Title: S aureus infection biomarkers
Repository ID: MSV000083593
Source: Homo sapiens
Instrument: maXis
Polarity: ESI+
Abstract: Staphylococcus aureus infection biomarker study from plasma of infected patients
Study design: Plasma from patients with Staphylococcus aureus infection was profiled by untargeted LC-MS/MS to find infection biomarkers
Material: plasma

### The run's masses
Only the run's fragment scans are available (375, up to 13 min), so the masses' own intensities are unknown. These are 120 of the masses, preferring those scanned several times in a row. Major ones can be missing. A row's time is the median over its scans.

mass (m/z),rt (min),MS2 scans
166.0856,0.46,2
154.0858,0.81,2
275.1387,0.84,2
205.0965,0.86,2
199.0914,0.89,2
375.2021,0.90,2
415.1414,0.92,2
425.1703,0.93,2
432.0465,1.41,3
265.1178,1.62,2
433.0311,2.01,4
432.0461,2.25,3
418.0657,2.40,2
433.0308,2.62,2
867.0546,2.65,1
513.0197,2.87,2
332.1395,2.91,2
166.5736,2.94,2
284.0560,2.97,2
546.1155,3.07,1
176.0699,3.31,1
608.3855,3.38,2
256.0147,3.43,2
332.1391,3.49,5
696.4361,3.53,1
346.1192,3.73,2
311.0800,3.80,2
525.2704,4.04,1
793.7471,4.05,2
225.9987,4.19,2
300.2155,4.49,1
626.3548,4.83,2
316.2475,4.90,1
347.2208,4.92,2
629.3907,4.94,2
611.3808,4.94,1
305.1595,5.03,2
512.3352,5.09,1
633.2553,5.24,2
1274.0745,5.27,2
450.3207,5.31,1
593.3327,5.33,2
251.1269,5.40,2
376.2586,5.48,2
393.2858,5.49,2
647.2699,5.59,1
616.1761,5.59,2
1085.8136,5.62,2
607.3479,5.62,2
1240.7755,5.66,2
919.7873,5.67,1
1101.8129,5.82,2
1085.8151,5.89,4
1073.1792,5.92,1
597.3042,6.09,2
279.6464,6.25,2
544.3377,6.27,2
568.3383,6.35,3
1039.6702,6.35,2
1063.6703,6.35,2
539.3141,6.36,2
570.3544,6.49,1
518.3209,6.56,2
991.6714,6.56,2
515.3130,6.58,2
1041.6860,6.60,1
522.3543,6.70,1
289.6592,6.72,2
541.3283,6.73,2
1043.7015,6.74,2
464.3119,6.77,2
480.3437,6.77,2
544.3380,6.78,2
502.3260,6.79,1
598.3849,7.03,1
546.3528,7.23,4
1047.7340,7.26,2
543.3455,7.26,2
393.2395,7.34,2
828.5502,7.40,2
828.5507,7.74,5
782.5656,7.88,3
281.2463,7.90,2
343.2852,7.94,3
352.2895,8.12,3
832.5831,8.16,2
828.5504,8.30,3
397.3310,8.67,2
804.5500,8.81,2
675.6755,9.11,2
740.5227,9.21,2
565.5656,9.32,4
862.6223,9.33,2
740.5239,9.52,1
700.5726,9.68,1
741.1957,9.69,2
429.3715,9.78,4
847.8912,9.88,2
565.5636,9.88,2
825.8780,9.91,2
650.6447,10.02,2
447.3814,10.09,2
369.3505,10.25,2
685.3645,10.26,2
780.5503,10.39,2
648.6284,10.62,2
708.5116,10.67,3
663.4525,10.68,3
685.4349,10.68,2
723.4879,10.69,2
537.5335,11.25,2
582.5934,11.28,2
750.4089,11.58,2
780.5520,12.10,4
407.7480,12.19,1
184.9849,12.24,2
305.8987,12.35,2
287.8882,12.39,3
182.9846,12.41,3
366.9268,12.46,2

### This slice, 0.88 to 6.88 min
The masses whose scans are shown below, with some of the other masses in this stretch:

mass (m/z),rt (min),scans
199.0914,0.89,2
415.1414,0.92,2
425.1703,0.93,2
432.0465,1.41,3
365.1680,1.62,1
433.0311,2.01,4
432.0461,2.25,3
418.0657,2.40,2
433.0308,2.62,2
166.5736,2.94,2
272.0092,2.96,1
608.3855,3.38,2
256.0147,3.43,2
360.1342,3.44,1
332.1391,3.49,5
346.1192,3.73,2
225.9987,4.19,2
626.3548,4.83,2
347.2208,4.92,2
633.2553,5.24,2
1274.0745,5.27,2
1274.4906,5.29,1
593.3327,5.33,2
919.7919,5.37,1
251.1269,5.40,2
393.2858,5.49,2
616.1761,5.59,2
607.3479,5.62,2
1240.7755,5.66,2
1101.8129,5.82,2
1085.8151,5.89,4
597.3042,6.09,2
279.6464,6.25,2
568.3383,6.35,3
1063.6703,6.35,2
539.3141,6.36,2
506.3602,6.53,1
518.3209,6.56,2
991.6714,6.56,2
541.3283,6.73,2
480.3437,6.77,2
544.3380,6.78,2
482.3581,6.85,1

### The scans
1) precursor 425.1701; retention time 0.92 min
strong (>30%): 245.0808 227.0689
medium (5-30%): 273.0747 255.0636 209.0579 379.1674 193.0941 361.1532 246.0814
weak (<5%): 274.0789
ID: No annotation.

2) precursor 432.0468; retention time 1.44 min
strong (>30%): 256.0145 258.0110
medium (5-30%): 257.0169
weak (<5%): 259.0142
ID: Ion formula probably C15H16Cl2N5O6+. Estimated probability 0.59.
Candidates, with the chance of each: 7% Nc1nnc(-c2cccc(Cl)c2Cl)c(NC2OC(C(=O)O)C(O)C(O)C2O)n1 as [M+H]+ | 4% Nc1nc(N)[n+](C2OC(C(=O)O)C(O)C(O)C2O)nc1-c1cccc(Cl)c1Cl as [M]+ | 89% not listed
Peak formulas, by exact mass: 256.0145 = C9H8Cl2N5+

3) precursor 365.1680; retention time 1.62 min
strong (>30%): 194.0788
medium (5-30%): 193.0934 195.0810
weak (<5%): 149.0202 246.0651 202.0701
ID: Ion formula probably C16H26N2NaO6+. Estimated probability 0.73.
Peak formulas, by exact mass: 193.0934 = C8H14N2NaO2+ | 194.0788 = C8H13NNaO3+

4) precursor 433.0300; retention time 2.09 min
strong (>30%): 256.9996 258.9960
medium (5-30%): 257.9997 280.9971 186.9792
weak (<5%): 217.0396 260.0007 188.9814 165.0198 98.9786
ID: Likely formula C15H14Cl2N4O7 ([M+H]+, ion C15H15Cl2N4O7+). Estimated probability 0.72.
Candidates for C15H14Cl2N4O7 [M+H]+, with the chance of each: 11% Nc1nc(=O)c(-c2cccc(Cl)c2Cl)nn1C1OC(C(=O)O)C(O)C(O)C1O | 4% Nc1nnc(-c2cccc(Cl)c2Cl)c(=O)n1C1OC(C(=O)O)C(O)C(O)C1O (in silico) | 85% not listed
Peak formulas, by exact mass: 186.9792 = C7H4ClO4+

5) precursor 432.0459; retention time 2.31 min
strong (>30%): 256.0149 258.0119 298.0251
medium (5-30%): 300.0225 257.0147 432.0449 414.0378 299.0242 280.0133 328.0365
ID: Tentatively Nc1nnc(-c2cccc(Cl)c2Cl)c(NC2OC(C(=O)O)C(O)C(O)C2O)n1 (C15H15Cl2N5O6, [M+H]+). Estimated probability 0.67. Likely class: Benzene and substituted derivatives.
Candidates for C15H15Cl2N5O6 [M+H]+, with the chance of each: 67% Nc1nnc(-c2cccc(Cl)c2Cl)c(NC2OC(C(=O)O)C(O)C(O)C2O)n1 | 6% Nc1nc(NC2OC(C(=O)O)C(O)C(O)C2O)nnc1-c1cccc(Cl)c1Cl | 27% not listed
Peak formulas, by exact mass: 298.0251 = C11H10Cl2N5O+ | 432.0449 = C15H16Cl2N5O6+ (precursor)

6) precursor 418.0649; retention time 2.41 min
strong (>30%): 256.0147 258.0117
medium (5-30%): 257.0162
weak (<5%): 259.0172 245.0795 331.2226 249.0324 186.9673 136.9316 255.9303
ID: No confident match or formula.

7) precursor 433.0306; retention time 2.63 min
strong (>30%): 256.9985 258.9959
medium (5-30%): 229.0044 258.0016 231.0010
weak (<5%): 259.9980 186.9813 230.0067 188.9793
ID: Likely formula C15H14Cl2N4O7 ([M+H]+, ion C15H15Cl2N4O7+). Estimated probability 0.74.
Candidates for C15H14Cl2N4O7 [M+H]+, with the chance of each: 11% Nc1nc(=O)c(-c2cccc(Cl)c2Cl)nn1C1OC(C(=O)O)C(O)C(O)C1O | 4% Nc1nnc(-c2cccc(Cl)c2Cl)c(=O)n1C1OC(C(=O)O)C(O)C(O)C1O (in silico) | 85% not listed
Peak formulas, by exact mass: 231.0010 = C4H8ClN2O7+ | 256.9985 = C9H7Cl2N4O+

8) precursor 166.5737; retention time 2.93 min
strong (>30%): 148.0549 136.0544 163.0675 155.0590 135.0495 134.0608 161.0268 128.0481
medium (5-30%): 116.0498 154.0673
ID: No confident match or formula.

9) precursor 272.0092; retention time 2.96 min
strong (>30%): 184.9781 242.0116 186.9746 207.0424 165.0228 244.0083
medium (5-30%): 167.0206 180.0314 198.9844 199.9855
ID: Ion formula probably C9H8Cl2N5O+.

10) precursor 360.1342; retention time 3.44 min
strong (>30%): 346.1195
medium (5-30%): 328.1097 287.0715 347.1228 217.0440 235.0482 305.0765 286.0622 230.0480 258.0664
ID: Ranked ion formulas (unconfirmed): C18H19FN3O4+ 0.73. The first would be C18H18FN3O4 as [M+H]+. If C18H19FN3O4+: assigned product ions: 346.1195 C17H17FN3O4+, 328.1097 C17H15FN3O3+, 287.0715 C16H12FO4+, 286.0622 C14H9FN3O3+.

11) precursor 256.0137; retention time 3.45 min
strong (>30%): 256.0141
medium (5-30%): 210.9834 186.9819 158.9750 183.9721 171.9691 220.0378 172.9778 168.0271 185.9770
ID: Ion formula probably C9H8Cl2N5+.

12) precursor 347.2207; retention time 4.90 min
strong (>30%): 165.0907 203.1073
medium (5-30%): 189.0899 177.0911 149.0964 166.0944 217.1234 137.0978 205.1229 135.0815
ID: Likely formula C21H30O4 ([M+H]+, ion C21H31O4+). A better scan would help confirm this. Estimated probability 0.73.
Candidates for C21H30O4 [M+H]+, with the chance of each: 12% Cc1c(C)c2c(c(C)c1O)C=CC(C)(CCCC(C)CCC(=O)O)O2 (in silico) | 88% not listed
Peak formulas, by exact mass: 149.0964 = C10H13O+ | 165.0907 = C10H13O2+ | 177.0911 = C11H13O2+ | 189.0899 = C12H13O2+

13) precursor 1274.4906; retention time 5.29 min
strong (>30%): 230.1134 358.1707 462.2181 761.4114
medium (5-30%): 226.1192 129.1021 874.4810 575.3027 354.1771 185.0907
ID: Fragments with one fitting formula: 129.1021 C6H13N2O+.

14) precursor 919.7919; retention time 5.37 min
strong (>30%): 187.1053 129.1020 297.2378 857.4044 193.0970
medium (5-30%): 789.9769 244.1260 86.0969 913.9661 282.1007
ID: Fragments with one fitting formula: 129.1020 C6H13N2O+, 86.0969 C5H12N+.

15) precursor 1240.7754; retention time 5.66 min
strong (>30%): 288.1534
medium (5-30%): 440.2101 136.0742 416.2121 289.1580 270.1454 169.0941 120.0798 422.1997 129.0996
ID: Fragments with one fitting formula: 120.0798 C8H10N+.

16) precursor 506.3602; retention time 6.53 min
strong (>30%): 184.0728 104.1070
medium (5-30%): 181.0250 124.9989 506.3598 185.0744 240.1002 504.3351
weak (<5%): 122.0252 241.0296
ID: Tentatively the lipid LPC O-18:2 (C26H52NO6P, [M+H]+). Estimated probability 0.50.
Peak formulas, by exact mass: 104.1070 = C5H14NO+ | 124.9989 = C2H6O4P+ | 181.0250 = C5H10O5P+ | 184.0728 = C5H15NO4P+ | 506.3598 = C26H53NO6P+ (precursor)

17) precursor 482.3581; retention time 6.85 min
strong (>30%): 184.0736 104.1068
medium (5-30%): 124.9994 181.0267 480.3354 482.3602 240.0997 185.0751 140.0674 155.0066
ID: Likely the lipid LPC O-16:0 (C24H52NO6P, [M+H]+). Estimated probability 0.84.
Peak formulas, by exact mass: 104.1068 = C5H14NO+ | 124.9994 = C2H6O4P+ | 184.0736 = C5H15NO4P+ | 240.0997 = C8H19NO5P+ | 482.3602 = C24H53NO6P+ (precursor)

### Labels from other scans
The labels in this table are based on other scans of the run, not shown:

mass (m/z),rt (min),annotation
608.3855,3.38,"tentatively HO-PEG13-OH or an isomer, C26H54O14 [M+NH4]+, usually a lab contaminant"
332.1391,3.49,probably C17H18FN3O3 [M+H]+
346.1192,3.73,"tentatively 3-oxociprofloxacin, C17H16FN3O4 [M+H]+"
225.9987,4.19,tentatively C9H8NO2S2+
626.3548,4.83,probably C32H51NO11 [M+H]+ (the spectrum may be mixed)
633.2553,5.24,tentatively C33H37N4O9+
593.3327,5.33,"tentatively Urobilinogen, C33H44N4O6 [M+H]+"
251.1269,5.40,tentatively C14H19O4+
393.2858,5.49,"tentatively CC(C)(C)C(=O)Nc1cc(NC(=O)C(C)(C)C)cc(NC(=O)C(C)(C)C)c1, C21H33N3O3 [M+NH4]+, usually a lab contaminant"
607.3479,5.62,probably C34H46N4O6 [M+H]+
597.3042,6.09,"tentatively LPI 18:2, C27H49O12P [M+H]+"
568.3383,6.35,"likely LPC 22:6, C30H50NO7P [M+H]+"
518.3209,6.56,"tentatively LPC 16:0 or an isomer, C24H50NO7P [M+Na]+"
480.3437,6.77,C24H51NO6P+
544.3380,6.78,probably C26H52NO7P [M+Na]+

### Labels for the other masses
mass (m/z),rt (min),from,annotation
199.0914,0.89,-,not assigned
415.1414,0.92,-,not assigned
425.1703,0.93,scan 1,not assigned
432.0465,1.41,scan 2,tentatively C15H16Cl2N5O6+
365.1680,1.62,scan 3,tentatively C16H26N2NaO6+
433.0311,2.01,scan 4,probably C15H14Cl2N4O7 [M+H]+
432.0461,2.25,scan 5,"tentatively Nc1nnc(-c2cccc(Cl)c2Cl)c(NC2OC(C(=O)O)C(O)C(O)C2O)n1, C15H15Cl2N5O6 [M+H]+"
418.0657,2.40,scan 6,not assigned
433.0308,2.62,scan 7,probably C15H14Cl2N4O7 [M+H]+
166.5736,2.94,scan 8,not assigned
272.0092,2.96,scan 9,tentatively C9H8Cl2N5O+
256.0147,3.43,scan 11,tentatively C9H8Cl2N5+
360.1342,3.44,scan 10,not assigned
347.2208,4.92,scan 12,probably C21H30O4 [M+H]+
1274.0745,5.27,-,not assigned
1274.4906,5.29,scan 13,not assigned
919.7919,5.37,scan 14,not assigned
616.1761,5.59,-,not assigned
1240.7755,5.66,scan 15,not assigned
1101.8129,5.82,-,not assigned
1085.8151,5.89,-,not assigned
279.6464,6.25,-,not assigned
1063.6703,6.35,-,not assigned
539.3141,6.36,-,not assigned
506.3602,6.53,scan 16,"tentatively LPC O-18:2, C26H52NO6P [M+H]+"
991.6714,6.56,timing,probably [2M+H]+ of the molecule that gives 518.3209 (tentatively LPC 16:0 or an isomer)
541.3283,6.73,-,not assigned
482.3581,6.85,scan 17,"likely LPC O-16:0, C24H52NO6P [M+H]+"

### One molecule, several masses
- At 6.56 min, 2 masses probably come from one molecule, tentatively LPC 16:0 or an isomer (C24H50NO7P): 518.3209 [M+Na]+ and 991.6714 [2M+H]+.